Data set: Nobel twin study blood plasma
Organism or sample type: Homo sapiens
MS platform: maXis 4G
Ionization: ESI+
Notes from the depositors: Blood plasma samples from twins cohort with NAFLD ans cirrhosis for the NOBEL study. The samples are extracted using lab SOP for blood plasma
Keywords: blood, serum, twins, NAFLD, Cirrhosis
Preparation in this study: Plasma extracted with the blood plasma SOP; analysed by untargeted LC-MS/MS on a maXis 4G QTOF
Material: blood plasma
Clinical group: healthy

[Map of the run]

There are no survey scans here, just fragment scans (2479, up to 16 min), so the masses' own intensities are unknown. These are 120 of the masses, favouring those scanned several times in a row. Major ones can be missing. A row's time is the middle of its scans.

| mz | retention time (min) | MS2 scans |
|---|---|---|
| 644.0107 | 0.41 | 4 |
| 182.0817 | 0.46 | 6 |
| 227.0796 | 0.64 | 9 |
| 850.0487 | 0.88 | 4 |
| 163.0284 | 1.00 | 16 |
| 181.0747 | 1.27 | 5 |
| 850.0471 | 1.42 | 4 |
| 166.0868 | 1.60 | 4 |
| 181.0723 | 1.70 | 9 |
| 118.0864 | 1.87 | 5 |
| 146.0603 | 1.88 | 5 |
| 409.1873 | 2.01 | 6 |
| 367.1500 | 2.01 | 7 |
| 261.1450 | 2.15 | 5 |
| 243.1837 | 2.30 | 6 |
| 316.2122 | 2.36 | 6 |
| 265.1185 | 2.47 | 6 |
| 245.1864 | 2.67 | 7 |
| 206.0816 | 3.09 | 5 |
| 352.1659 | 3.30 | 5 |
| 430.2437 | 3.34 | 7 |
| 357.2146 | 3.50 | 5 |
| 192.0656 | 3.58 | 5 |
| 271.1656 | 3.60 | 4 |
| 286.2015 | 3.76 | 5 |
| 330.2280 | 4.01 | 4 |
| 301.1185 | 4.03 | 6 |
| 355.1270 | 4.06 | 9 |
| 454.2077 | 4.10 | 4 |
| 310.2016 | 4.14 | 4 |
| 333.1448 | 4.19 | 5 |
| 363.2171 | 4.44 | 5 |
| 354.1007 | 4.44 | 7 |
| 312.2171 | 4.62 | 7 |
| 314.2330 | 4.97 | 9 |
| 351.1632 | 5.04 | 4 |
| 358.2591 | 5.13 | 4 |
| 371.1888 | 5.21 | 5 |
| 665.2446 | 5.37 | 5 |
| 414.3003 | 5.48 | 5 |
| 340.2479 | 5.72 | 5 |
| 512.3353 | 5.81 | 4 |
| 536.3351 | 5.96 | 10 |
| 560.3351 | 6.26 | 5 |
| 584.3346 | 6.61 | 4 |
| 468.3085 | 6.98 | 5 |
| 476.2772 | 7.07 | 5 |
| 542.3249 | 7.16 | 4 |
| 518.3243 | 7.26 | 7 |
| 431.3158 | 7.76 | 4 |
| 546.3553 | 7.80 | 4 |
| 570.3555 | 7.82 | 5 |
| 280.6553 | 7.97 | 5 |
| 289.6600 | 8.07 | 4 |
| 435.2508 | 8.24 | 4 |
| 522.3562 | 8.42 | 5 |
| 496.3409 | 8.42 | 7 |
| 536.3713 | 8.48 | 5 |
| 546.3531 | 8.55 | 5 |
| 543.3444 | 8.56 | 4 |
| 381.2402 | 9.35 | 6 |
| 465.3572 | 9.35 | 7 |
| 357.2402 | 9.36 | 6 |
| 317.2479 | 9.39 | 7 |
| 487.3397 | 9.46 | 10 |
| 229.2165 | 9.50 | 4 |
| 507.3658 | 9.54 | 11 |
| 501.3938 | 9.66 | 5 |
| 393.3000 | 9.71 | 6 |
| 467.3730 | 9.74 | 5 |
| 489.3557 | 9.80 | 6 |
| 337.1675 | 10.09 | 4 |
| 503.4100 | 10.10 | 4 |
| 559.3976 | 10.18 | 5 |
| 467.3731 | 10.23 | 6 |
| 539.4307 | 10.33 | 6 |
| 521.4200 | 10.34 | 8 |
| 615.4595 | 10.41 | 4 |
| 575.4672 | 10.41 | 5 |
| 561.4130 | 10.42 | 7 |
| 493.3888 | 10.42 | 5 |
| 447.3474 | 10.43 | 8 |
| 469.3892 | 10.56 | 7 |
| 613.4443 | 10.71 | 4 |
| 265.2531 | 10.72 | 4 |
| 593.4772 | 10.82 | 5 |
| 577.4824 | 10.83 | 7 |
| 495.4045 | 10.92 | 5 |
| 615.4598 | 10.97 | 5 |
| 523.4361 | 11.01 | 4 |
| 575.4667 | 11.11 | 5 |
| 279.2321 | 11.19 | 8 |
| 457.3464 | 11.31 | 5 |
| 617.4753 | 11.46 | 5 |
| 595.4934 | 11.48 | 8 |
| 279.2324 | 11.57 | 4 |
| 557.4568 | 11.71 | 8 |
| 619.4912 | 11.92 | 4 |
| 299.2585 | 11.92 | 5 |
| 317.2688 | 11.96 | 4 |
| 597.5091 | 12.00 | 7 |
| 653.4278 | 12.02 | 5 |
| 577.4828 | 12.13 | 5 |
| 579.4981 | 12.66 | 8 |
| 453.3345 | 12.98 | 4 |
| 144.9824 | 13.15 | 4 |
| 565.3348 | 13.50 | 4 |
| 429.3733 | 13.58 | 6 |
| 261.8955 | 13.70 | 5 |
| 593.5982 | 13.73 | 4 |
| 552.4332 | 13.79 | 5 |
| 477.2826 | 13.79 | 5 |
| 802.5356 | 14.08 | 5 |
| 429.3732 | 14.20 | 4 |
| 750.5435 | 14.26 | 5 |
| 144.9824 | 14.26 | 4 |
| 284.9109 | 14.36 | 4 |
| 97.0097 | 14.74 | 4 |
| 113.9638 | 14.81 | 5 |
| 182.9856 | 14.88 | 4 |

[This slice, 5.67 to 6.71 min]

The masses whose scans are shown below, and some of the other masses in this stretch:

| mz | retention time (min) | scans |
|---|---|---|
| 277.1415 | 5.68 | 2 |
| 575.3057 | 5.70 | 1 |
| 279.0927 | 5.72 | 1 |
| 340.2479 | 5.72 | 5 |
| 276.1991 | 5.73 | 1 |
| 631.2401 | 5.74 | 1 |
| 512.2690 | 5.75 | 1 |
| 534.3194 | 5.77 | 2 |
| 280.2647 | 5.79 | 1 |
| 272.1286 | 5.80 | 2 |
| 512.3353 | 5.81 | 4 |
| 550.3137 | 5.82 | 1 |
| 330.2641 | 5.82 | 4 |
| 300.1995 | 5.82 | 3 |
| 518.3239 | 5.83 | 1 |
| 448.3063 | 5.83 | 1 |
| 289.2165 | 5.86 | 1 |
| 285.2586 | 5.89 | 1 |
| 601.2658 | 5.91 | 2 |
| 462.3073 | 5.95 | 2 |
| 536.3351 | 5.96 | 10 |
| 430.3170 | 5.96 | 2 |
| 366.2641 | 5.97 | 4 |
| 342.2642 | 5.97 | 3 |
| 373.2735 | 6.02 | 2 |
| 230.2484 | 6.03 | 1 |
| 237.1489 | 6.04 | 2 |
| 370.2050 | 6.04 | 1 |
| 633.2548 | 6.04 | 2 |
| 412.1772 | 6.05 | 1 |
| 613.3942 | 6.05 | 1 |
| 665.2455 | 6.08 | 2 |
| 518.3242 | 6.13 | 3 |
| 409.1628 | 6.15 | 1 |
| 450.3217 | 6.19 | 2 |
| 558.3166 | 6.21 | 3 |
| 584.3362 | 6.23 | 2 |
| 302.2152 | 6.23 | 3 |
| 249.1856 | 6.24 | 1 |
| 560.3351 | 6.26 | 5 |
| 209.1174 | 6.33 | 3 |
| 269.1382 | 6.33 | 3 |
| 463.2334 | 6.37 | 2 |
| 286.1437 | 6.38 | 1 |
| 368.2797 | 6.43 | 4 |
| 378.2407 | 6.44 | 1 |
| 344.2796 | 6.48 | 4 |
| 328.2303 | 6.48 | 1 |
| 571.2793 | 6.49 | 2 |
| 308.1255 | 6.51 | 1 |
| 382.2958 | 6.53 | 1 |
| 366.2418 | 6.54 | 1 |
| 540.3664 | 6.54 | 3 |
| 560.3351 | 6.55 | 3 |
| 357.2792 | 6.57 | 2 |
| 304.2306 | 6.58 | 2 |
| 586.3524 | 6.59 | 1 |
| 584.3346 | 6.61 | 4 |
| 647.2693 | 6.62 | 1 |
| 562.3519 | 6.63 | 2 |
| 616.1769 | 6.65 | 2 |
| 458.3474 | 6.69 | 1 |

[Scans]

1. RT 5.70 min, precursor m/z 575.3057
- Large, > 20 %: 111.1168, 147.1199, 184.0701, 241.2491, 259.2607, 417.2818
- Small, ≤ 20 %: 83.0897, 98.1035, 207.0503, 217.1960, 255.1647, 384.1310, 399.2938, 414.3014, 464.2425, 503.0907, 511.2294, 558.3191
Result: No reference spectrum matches. No formula scored well. By mass alone: 111.1168 C8H15+.

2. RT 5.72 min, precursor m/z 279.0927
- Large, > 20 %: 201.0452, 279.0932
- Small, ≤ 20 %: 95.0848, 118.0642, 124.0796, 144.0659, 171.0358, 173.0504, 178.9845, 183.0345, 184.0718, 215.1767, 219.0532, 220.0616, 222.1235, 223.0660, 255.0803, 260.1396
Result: Ion formula probably C18H16OP+.

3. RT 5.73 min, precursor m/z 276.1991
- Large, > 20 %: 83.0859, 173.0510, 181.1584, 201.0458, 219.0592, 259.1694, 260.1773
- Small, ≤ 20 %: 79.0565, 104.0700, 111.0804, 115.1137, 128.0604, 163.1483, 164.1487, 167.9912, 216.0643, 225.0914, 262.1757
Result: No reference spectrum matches. No formula scored well. By mass alone: 104.0700 C4H10NO2+, 83.0859 C6H11+.

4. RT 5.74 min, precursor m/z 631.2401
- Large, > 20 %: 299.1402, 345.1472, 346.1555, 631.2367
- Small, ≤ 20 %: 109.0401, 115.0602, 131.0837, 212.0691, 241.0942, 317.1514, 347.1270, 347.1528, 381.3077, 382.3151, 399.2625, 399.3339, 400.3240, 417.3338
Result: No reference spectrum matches. No formula scored well. By mass alone: 109.0401 C5H5N2O+.

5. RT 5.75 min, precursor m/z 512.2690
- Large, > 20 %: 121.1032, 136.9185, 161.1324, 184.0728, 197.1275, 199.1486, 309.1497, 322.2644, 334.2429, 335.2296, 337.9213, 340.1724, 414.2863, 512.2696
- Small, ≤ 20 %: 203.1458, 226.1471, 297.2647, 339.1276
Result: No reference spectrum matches. No formula scored well. By mass alone: 161.1324 C12H17+.

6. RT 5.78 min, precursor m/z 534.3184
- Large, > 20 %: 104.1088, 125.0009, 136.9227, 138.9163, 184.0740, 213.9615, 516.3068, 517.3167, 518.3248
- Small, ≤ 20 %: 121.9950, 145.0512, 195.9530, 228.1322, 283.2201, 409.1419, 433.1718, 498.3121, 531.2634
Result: Composition C24H50NNaO8P+; not identified further. Another ion of the same compound would help confirm this.

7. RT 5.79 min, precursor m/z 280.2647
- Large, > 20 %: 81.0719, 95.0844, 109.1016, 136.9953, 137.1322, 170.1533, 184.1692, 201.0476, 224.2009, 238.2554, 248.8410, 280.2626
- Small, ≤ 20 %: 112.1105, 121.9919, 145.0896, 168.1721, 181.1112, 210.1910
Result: Tentatively the lipid FA 18:2 amide (C18H33NO, [M+H]+). Much of the strong signal is not assigned to this ion.

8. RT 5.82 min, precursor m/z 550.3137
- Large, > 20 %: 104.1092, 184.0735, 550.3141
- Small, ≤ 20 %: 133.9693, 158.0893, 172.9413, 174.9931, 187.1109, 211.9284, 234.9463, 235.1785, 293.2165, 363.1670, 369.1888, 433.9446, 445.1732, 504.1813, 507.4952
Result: Ion formula probably C26H49NO9P+. Likely class: Glycerophospholipids.

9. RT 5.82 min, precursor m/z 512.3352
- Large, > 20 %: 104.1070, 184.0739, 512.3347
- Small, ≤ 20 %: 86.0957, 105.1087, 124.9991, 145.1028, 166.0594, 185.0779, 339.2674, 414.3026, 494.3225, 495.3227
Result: Tentatively the lipid LPC 16:0;O (C24H50NO8P, [M+H]+).

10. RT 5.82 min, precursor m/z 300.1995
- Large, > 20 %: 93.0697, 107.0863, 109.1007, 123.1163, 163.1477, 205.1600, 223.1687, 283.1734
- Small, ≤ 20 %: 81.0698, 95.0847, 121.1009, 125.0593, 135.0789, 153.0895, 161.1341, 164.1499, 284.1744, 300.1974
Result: Ion formula probably C16H30NO2S+.

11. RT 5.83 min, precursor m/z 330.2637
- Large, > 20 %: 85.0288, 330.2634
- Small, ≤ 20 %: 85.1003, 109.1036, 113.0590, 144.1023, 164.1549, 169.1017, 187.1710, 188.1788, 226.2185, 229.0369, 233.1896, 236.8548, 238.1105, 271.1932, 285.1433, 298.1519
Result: Likely formula C18H35NO4 ([M+H]+, ion C18H36NO4+).

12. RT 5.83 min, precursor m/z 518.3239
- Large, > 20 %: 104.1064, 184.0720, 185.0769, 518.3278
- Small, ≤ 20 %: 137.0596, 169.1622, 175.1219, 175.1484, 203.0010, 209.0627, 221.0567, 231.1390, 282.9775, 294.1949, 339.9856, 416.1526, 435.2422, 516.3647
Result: Fragments are those of a lysophosphatidylcholine. Mass fits LPC 18:3, C26H48NO7P, as [M+H]+.

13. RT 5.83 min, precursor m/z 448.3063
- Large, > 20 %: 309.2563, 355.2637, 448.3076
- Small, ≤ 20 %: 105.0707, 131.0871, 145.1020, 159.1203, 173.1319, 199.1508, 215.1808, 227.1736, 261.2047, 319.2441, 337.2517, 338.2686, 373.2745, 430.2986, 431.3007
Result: Composition C26H42NO5+; not identified further.

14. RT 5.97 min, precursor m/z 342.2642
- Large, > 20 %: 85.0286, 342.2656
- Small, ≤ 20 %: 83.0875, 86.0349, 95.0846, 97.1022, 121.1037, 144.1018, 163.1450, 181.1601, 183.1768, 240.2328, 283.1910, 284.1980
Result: Lipid: CAR 12:1 (C19H35NO4, [M+H]+).

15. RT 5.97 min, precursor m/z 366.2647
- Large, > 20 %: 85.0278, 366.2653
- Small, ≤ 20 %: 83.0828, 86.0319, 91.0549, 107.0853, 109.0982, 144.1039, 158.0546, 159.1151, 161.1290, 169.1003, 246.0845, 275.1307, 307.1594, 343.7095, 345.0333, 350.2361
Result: Composition C21H36NO4+; not identified further.

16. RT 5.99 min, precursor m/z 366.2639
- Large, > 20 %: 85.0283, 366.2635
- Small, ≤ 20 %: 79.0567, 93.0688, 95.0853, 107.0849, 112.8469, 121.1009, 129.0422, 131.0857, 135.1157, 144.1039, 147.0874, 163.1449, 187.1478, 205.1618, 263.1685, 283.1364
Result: Composition C21H36NO4+; not identified further.

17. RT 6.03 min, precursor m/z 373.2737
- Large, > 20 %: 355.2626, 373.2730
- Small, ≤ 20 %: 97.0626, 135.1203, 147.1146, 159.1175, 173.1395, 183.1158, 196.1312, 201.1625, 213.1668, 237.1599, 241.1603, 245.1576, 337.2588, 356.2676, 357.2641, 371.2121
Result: Composition C24H37O3+; not identified further. Likely class: Steroids and steroid derivatives.

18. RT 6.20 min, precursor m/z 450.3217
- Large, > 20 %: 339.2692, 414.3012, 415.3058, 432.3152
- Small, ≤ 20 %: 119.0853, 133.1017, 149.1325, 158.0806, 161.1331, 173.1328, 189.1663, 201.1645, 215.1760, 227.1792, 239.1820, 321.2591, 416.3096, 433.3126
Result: Level 3: C26H43NO5 | [M+H]+ | Glycoursodeoxycholic acid or isomer | CC(CCC(=O)NCC(=O)O)C1CCC2C3C(O)CC4CC(O)CCC4(C)C3CCC12C Ambiguous: glycodeoxycholic acid (CC(CCC(=O)NCC(=O)O)C1CCC2C3CCC4CC(O)CCC4(C)C3CC(O)C12C) fits too.

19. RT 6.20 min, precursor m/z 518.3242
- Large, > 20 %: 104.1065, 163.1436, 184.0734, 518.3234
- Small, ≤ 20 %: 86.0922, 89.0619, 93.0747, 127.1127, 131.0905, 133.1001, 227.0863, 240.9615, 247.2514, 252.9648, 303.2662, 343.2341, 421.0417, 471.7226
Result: Lipid: LPC 18:3 (C26H48NO7P, [M+H]+).

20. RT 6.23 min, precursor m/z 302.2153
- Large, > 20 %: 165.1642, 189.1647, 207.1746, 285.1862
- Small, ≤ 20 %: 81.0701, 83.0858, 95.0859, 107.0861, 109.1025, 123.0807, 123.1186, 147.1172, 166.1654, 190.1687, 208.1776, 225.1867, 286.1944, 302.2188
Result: Composition C16H32NO2S+; not identified further. Likely class: Fatty Acyls.

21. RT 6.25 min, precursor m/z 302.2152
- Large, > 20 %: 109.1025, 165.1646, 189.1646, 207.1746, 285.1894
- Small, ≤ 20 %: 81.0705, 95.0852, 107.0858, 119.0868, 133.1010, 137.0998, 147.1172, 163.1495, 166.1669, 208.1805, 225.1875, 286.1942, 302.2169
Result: Composition C16H32NO2S+; not identified further.

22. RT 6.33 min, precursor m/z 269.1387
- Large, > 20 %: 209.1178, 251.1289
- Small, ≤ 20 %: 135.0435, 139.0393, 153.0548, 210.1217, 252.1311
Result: Composition C14H21O5+; not identified further.

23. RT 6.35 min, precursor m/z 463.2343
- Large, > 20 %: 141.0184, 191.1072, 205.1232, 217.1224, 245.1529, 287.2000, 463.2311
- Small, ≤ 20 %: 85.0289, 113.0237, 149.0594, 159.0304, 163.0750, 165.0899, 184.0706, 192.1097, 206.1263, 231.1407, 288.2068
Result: Composition C25H35O8+; not identified further.

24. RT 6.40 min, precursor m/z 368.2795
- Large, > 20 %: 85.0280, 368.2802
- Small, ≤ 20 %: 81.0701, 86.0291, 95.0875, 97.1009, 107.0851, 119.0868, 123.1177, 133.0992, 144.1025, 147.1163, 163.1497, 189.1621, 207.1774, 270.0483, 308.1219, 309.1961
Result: Composition C21H38NO4+; not identified further. Likely class: Fatty Acyls.

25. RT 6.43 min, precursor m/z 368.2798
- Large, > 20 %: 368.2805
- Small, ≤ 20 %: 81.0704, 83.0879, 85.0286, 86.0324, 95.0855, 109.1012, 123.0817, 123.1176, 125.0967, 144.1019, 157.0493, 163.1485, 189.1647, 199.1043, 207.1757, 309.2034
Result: Composition C21H38NO4+; not identified further.

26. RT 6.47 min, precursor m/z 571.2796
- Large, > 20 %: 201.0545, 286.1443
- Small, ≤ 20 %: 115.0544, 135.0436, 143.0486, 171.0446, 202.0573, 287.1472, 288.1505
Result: Composition C34H39N2O6+; not identified further. Likely class: Benzodioxoles.

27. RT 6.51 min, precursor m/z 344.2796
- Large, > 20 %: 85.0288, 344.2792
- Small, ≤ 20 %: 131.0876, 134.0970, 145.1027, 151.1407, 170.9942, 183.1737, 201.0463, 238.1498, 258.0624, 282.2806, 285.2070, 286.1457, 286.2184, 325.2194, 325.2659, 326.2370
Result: Composition C19H38NO4+; not identified further.

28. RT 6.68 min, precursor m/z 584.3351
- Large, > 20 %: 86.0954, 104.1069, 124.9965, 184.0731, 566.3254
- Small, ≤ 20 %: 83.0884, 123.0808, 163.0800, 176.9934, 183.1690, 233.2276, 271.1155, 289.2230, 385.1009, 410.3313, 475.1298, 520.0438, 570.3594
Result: Composition C30H51NO8P+; not identified further. Likely class: Glycerophospholipids.

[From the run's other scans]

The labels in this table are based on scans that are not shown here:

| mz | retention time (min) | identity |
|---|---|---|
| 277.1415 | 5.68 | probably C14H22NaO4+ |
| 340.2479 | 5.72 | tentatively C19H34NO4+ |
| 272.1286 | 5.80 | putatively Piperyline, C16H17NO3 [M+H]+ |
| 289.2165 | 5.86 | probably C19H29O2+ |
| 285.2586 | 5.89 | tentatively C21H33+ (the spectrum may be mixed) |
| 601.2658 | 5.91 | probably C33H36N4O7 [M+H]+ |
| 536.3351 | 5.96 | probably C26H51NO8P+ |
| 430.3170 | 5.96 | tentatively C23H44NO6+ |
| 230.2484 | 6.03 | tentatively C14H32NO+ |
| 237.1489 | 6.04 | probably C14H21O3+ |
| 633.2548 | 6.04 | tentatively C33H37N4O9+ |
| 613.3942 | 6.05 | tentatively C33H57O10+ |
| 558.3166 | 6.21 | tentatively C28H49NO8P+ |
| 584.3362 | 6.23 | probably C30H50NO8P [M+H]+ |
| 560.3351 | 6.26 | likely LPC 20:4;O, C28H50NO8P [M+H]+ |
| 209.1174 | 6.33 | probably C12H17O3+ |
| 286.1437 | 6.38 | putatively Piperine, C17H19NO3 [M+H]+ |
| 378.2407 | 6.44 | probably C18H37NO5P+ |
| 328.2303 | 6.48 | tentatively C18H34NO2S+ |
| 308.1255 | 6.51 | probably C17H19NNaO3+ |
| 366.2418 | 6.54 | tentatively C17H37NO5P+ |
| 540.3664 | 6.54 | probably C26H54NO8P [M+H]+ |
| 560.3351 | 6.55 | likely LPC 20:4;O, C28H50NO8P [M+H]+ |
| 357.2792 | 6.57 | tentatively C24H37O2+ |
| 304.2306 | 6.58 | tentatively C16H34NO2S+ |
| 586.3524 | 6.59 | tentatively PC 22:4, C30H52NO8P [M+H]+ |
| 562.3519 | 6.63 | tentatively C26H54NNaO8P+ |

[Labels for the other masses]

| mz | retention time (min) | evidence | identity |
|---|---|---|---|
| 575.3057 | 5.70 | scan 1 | not assigned |
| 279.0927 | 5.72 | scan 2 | tentatively C18H16OP+ |
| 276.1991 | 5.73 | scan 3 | not assigned |
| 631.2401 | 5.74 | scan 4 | not assigned |
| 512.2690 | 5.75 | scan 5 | not assigned |
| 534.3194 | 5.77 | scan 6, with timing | probably [M+Na]+ of the molecule that gives 512.3353 (tentatively LPC 16:0;O) |
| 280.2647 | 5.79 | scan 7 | tentatively FA 18:2 amide, C18H33NO [M+H]+ (the spectrum may be mixed) |
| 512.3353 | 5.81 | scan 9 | tentatively LPC 16:0;O, C24H50NO8P [M+H]+ |
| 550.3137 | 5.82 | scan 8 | tentatively C26H49NO9P+ |
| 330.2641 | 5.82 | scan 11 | probably C18H35NO4 [M+H]+ |
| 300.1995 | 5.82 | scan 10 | tentatively C16H30NO2S+ |
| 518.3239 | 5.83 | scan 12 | LPC 18:3, C26H48NO7P [M+H]+ |
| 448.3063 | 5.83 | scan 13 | probably C26H42NO5+ |
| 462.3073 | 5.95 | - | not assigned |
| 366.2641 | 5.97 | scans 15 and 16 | C21H36NO4+ |
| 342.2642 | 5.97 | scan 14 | CAR 12:1, C19H35NO4 [M+H]+ |
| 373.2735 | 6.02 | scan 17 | C24H37O3+ |
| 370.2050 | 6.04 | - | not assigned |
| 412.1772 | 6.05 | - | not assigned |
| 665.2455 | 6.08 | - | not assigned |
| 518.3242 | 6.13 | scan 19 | LPC 18:3, C26H48NO7P [M+H]+ |
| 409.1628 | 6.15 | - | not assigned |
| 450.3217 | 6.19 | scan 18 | tentatively Glycoursodeoxycholic acid or an isomer, C26H43NO5 [M+H]+ |
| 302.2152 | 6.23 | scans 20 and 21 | C16H32NO2S+ |
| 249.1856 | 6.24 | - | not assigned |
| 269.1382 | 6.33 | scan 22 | C14H21O5+ |
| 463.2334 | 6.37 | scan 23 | C25H35O8+ |
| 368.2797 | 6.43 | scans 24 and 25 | C21H38NO4+ |
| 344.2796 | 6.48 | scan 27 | C19H38NO4+ |
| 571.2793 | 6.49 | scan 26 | C34H39N2O6+ |
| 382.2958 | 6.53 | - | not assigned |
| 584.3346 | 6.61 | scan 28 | C30H51NO8P+ |
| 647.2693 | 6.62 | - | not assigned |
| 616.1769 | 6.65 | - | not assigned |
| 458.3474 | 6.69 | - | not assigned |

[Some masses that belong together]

- At 5.81 min, 2 masses probably come from one molecule, tentatively LPC 16:0;O (C24H50NO8P): 512.3353 [M+H]+ and 534.3194 [M+Na]+.